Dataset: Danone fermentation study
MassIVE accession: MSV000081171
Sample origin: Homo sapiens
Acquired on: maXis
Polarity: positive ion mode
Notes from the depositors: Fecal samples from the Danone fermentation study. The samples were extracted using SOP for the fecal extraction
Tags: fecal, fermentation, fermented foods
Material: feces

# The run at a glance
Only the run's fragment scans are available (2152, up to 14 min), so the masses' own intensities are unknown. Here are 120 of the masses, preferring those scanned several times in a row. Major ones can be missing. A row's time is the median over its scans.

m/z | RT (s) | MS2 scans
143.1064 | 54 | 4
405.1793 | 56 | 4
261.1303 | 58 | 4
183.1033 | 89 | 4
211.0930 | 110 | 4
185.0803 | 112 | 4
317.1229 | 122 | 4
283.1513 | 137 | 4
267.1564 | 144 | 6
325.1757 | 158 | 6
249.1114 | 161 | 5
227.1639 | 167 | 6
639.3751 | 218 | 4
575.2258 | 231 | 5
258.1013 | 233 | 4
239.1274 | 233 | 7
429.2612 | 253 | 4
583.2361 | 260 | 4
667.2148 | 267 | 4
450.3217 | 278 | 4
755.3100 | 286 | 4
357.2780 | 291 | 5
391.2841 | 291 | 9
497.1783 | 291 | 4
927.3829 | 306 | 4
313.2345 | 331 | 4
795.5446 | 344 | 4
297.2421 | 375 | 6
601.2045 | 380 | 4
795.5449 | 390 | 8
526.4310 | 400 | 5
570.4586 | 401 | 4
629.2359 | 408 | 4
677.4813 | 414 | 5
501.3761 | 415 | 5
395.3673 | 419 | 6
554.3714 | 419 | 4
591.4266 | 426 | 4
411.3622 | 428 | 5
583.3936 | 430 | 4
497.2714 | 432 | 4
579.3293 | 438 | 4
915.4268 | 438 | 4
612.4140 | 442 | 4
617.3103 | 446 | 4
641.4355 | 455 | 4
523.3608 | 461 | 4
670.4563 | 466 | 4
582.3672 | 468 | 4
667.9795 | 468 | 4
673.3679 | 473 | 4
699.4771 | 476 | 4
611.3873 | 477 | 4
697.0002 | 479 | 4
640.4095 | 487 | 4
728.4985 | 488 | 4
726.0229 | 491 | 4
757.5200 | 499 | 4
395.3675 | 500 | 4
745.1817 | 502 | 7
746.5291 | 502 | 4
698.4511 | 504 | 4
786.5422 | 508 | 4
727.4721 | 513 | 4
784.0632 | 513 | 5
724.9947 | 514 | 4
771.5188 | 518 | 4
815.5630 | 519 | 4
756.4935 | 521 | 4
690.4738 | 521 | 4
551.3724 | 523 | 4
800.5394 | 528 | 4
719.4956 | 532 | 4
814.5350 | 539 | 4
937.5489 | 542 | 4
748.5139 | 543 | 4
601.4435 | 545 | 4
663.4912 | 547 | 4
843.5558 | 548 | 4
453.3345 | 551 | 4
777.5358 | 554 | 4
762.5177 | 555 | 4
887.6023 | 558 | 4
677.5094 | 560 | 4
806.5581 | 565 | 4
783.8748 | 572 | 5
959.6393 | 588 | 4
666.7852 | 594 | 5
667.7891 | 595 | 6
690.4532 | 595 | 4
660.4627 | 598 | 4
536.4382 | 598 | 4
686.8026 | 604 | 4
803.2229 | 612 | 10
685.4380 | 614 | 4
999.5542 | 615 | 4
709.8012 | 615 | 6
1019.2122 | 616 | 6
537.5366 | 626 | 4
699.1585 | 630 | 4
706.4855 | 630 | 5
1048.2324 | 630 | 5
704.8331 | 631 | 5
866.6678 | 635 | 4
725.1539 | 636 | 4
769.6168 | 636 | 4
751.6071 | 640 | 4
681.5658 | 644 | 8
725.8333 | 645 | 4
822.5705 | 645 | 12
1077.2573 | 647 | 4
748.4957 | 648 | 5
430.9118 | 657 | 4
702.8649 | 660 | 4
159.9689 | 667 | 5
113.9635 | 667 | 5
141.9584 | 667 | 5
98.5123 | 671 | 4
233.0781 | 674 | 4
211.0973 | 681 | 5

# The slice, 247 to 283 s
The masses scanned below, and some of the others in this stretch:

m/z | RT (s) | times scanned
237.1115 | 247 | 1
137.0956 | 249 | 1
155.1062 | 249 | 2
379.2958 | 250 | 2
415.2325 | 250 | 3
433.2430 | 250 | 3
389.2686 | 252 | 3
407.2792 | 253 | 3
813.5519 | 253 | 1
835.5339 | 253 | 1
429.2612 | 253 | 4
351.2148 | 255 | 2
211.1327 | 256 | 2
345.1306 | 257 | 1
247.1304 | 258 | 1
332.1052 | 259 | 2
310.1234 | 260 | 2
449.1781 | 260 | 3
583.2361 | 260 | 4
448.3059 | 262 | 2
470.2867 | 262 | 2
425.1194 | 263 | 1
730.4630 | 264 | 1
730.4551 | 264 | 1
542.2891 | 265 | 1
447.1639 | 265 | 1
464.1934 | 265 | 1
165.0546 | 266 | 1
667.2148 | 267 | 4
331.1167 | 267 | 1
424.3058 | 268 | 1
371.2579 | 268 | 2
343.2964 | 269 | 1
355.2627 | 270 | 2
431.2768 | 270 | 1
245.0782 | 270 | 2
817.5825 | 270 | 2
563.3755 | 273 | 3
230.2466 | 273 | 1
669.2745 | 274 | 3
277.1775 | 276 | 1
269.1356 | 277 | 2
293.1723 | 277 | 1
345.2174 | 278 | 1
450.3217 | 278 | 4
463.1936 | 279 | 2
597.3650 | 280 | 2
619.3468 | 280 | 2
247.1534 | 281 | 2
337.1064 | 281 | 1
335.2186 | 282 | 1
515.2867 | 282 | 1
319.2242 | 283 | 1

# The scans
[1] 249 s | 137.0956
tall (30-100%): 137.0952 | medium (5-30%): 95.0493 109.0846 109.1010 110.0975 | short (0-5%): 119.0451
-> The ion is C9H13O+.
Assigned peaks: 137.0952 precursor; 109.1010 C8H13+ loss of CO; 95.0493 C6H7O+ loss of C3H6
Structure candidates for C9H12O [M+H]+, most likely first: 2-[(E)-prop-1-enyl]cyclopent-3-ene-1-carbaldehyde, CC=CC1C=CCC1C=O, p=6%; 1-cyclopropylcyclopent-2-ene-1-carbaldehyde, O=CC1(C2CC2)C=CCC1, p=4%; other, p=90%

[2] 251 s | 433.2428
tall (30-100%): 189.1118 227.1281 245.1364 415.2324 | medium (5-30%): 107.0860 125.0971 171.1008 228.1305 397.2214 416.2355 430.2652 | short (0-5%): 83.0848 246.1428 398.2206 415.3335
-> Tentative composition C21H37O9+.
Assigned peaks: 415.2324 C21H35O8+ loss of H2O; 397.2214 C21H33O7+ loss of 2 H2O; 227.1281 C12H19O4+; 189.1118 C9H17O4+; 171.1008 C9H15O3+; 107.0860 C8H11+; 83.0848 C6H11+

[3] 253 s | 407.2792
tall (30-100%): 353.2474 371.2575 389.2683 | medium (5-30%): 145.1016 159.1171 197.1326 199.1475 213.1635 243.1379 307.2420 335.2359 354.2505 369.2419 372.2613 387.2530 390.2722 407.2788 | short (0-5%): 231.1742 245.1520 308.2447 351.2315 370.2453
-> Tentative: 3-alpha-7-beta-12-keto (C24H38O5, [M+H]+), CC(CCC(=O)O)C1CCC2C3C(O)CC4CC(O)CCC4(C)C3CC(=O)C12C, or a close isomer. Class: Lipids and lipid-like molecules / Steroids and steroid derivatives.
Assigned peaks: 407.2788 precursor; 389.2683 C24H37O4+ loss of H2O; 371.2575 C24H35O3+ loss of 2 H2O; 353.2474 C24H33O2+ loss of 3 H2O; 335.2359 C24H31O+; 307.2420 C23H31+; 231.1742 C16H23O+; 213.1635 C16H21+; 199.1475 C15H19+; 197.1326 C15H17+; 159.1171 C12H15+; 145.1016 C11H13+

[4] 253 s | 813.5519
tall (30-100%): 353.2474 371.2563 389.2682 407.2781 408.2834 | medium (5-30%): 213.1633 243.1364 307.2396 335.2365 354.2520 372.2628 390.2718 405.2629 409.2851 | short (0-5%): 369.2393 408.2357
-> Appears at about the same time as scan 3, and together they fit one molecule, C24H38O5, as [M+H]+ there and [2M+H]+ here. The ion is then C48H77O10+.
Assigned peaks: 407.2781 C24H39O5+; 405.2629 C24H37O5+; 389.2682 C24H37O4+; 371.2563 C24H35O3+; 353.2474 C24H33O2+; 335.2365 C24H31O+; 213.1633 C16H21+

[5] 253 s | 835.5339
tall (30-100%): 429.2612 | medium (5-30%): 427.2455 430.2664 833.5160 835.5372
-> Elutes with scan 3, and together they fit one molecule, C24H38O5, as [M+H]+ there and [2M+Na]+ here. The ion is then C48H76NaO10+.

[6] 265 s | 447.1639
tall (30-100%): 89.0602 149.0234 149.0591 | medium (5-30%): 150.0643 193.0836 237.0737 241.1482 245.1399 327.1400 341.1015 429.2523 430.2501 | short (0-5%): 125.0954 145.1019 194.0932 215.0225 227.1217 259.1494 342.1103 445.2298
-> Tentative composition C23H27O9+. A better scan would help confirm this.
Assigned peaks: 341.1015 C19H17O6+; 149.0591 C9H9O2+; 149.0234 C8H5O3+; 145.1019 C11H13+; 125.0954 C8H13O+; 89.0602 C4H9O2+
Structure candidates for C23H26O9 [M+H]+, most likely first: O=C(OCCOCCOCCOCCOC(=O)c1ccccc1C(=O)O)c1ccccc1 (in silico), p=9%; O=C(OCCOCCOC(=O)c1ccccc1C(=O)OCCOCCO)c1ccccc1 (in silico), p=5%; other, p=86%

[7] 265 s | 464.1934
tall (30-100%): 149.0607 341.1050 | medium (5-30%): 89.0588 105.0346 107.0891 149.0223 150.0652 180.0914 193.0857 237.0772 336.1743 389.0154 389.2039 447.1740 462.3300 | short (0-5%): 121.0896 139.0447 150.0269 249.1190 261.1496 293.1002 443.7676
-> Tentative composition C23H30NO9+. A better scan would help confirm this.

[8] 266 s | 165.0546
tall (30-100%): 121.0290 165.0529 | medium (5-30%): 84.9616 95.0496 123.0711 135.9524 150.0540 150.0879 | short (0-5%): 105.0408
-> Formula candidates: C9H9O3+ 0.84. Under C9H9O3+: fragment formulas: 121.0290 C7H5O2+, 95.0496 C6H7O+. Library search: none.

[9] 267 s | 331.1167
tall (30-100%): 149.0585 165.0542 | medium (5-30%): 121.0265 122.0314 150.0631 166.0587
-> C18H19O6+; most likely C18H18O6 as [M+H]+. No structure assigned.

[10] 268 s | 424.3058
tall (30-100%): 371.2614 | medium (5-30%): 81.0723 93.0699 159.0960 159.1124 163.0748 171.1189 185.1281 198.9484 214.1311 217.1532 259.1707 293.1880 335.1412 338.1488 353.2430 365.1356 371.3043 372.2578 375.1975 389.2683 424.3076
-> Tentative composition C24H42NO5+.

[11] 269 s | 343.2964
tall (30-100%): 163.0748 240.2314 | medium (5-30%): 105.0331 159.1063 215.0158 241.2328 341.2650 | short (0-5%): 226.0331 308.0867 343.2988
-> Tentative composition C19H39N2O3+. A better scan would help confirm this.
Assigned peaks: 343.2988 precursor; 240.2314 C15H30NO+; 163.0748 C10H11O2+; 105.0331 C7H5O+

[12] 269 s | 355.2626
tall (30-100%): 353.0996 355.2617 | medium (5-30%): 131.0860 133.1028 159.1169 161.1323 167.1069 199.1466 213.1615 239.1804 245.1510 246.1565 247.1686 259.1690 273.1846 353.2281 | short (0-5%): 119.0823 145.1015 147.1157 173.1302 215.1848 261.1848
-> The ion is C24H35O2+. A better scan would help confirm this.

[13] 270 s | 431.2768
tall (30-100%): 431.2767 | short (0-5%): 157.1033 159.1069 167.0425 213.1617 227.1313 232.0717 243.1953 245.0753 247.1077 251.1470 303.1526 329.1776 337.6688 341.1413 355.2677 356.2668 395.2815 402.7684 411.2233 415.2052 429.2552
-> Tentative composition C24H40NaO5+.

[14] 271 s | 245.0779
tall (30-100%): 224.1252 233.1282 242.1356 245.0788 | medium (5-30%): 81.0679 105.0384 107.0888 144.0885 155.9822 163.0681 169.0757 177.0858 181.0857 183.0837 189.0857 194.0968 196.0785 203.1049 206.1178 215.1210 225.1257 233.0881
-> Tentative composition C12H14NaO4+. A better scan would help confirm this. Some main peaks are unassigned, so the spectrum may be mixed.

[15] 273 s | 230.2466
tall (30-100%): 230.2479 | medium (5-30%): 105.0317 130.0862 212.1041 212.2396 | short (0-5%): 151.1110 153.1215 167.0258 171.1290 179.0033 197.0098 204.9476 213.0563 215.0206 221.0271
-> Tentative composition C14H32NO+. A better scan would help confirm this.

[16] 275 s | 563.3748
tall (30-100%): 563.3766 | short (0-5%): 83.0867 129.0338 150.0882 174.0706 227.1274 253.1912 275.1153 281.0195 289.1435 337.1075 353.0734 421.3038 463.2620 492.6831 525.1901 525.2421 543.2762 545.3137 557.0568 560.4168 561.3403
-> Tentative composition C27H56NaO10+. This ion alone may not settle the call.

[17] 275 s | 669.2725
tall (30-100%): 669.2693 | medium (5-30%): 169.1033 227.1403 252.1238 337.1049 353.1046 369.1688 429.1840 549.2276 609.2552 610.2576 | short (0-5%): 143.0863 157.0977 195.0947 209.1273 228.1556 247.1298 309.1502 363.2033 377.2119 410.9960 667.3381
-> Tentative composition C30H46NaO15+. A better scan would help confirm this.
Assigned peaks: 669.2693 precursor; 610.2576 C28H43NaO13+•; 609.2552 C30H41O13+; 549.2276 C26H38NaO11+; 369.1688 C20H26NaO5+; 353.1046 C11H22NaO11+; 247.1298 C13H20NaO3+; 227.1403 C14H20NaO+; 143.0863 C11H11+

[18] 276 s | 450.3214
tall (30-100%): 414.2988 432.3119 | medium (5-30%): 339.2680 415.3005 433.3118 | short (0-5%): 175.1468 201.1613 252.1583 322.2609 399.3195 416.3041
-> Likely glycodeoxycholic acid, CC(CCC(=O)NCC(=O)O)C1CCC2C3CCC4CC(O)CCC4(C)C3CC(O)C12C or a close isomer (C26H43NO5, [M+H]+). Class: Steroids and steroid derivatives. A better scan would help confirm this.
Assigned peaks: 432.3119 C26H42NO4+ loss of H2O; 414.2988 C26H40NO3+ loss of 2 H2O; 339.2680 C24H35O+; 252.1583 C14H22NO3+
Structure candidates for C26H43NO5 [M+H]+, most likely first: glycodeoxycholic acid, CC(CCC(=O)NCC(=O)O)C1CCC2C3CCC4CC(O)CCC4(C)C3CC(O)C12C, p=32%; Glycohyodeoxycholic acid, CC(CCC(=O)NCC(=O)O)C1CCC2C3CC(O)C4CC(O)CCC4(C)C3CCC12C, p=4%; other, p=64%

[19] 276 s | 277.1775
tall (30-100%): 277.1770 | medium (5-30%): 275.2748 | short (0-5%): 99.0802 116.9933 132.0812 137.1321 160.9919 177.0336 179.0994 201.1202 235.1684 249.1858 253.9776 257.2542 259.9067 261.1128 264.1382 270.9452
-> Tentative composition C15H26NaO3+. A better scan would help confirm this.

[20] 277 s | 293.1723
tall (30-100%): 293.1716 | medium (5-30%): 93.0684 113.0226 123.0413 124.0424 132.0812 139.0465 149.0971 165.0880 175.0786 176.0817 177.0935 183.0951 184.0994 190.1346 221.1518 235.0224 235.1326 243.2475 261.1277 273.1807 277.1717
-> Tentative composition C15H26NaO4+. A better scan would help confirm this.

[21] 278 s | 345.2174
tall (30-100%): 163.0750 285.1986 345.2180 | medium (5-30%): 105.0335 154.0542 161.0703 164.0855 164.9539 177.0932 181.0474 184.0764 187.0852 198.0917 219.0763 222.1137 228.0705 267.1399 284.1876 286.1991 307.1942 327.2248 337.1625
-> Tentative composition C20H29N2O3+.
Assigned peaks: 345.2180 precursor; 284.1876 C18H24N2O+•; 219.0763 C11H11N2O3+; 198.0917 C13H12NO+; 184.0764 C12H10NO+; 163.0750 C10H11O2+; 161.0703 C9H9N2O+; 105.0335 C7H5O+

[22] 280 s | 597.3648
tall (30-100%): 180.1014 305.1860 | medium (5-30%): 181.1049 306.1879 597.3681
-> Likely Stercobilinogen, CCC1C(=O)NC(Cc2[nH]c(Cc3[nH]c(CC4NC(=O)C(C)C4CC)c(C)c3CCC(=O)O)c(CCC(=O)O)c2C)C1C (C33H48N4O6, [M+H]+). Class: Tetrapyrroles and derivatives.
Assigned peaks: 597.3681 precursor; 305.1860 C17H25N2O3+; 180.1014 C10H14NO2+
Structure candidates for C33H48N4O6 [M+H]+, most likely first: Stercobilinogen, CCC1C(=O)NC(Cc2[nH]c(Cc3[nH]c(CC4NC(=O)C(C)C4CC)c(C)c3CCC(=O)O)c(CCC(=O)O)c2C)C1C, p=72%; other, p=28%

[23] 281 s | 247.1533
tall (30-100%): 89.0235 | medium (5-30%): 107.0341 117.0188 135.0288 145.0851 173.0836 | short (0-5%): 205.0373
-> Likely dibutyl (s)-malate, CCCCOC(=O)CC(O)C(=O)OCCCC (C12H22O5, [M+H]+).
Assigned peaks: 145.0851 C7H13O3+; 135.0288 C4H7O5+; 117.0188 C4H5O4+; 107.0341 C3H7O4+; 89.0235 C3H5O3+
Structure candidates for C12H22O5 [M+H]+, most likely first: dibutyl (s)-malate, CCCCOC(=O)CC(O)C(=O)OCCCC, p=74%; other, p=26%

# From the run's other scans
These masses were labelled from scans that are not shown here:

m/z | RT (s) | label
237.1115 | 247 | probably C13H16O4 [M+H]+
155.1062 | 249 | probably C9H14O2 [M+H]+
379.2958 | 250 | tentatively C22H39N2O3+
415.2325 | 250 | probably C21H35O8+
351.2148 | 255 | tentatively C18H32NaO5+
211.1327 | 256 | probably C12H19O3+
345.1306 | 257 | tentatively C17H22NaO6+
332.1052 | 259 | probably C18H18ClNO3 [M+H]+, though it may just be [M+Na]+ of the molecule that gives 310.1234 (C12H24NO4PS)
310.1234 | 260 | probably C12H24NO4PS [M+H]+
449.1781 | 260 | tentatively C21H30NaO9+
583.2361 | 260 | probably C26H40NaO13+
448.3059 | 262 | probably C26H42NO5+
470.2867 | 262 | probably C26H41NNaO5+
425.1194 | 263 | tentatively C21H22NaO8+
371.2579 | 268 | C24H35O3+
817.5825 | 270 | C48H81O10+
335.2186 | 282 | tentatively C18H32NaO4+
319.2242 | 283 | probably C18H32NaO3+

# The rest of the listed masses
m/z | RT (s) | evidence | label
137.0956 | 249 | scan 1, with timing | probably [M+H-H2O]+ of the molecule that gives 155.1062 (C9H14O2)
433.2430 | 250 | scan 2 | tentatively C21H37O9+
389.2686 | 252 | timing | probably [M+H-H2O]+ of the molecule that gives 407.2792 (tentatively 3-alpha-7-beta-12-keto or an isomer)
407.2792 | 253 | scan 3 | tentatively 3-alpha-7-beta-12-keto or an isomer, C24H38O5 [M+H]+
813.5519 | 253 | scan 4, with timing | probably [2M+H]+ of the molecule that gives 407.2792 (tentatively 3-alpha-7-beta-12-keto or an isomer)
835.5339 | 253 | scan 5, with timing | probably [2M+Na]+ of the molecule that gives 407.2792 (tentatively 3-alpha-7-beta-12-keto or an isomer)
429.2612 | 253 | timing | probably [M+Na]+ of the molecule that gives 407.2792 (tentatively 3-alpha-7-beta-12-keto or an isomer)
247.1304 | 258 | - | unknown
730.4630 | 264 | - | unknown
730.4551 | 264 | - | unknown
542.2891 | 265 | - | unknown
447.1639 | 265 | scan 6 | tentatively C23H27O9+
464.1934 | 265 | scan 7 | tentatively C23H30NO9+
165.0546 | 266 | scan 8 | unknown
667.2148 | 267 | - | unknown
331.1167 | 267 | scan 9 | probably C18H18O6 [M+H]+
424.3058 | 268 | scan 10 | tentatively C24H42NO5+
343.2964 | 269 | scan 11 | tentatively C19H39N2O3+
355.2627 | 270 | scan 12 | probably C24H35O2+
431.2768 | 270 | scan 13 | tentatively C24H40NaO5+
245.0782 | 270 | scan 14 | tentatively C12H14NaO4+ (the spectrum may be mixed)
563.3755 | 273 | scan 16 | tentatively C27H56NaO10+
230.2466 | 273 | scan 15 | tentatively C14H32NO+
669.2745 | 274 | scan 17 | tentatively C30H46NaO15+
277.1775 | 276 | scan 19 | tentatively C15H26NaO3+
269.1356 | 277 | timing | probably [M+Na]+ of the molecule that gives 247.1534 (likely dibutyl (s)-malate), usually a lab contaminant
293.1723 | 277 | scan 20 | tentatively C15H26NaO4+
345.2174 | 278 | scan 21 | tentatively C20H29N2O3+
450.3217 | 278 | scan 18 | likely glycodeoxycholic acid or an isomer, C26H43NO5 [M+H]+
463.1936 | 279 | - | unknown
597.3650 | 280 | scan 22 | likely Stercobilinogen, C33H48N4O6 [M+H]+
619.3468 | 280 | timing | probably [M+Na]+ of the molecule that gives 597.3650 (likely Stercobilinogen)
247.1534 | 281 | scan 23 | likely dibutyl (s)-malate, C12H22O5 [M+H]+, usually a lab contaminant
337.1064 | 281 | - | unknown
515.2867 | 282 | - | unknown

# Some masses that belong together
- At 249 s, 2 masses probably come from one molecule, C9H14O2: 155.1062 [M+H]+ and 137.0956 [M+H-H2O]+.
- At 253 s, 5 masses probably come from one molecule, tentatively 3-alpha-7-beta-12-keto or an isomer (C24H38O5): 407.2792 [M+H]+, 429.2612 [M+Na]+, 389.2686 [M+H-H2O]+, 813.5519 [2M+H]+ and 835.5339 [2M+Na]+.
- At 280 s, 2 masses probably come from one molecule, likely Stercobilinogen (C33H48N4O6): 597.3650 [M+H]+ and 619.3468 [M+Na]+.
- At 281 s, 2 masses probably come from one molecule, likely dibutyl (s)-malate (C12H22O5), usually a lab contaminant: 247.1534 [M+H]+ and 269.1356 [M+Na]+.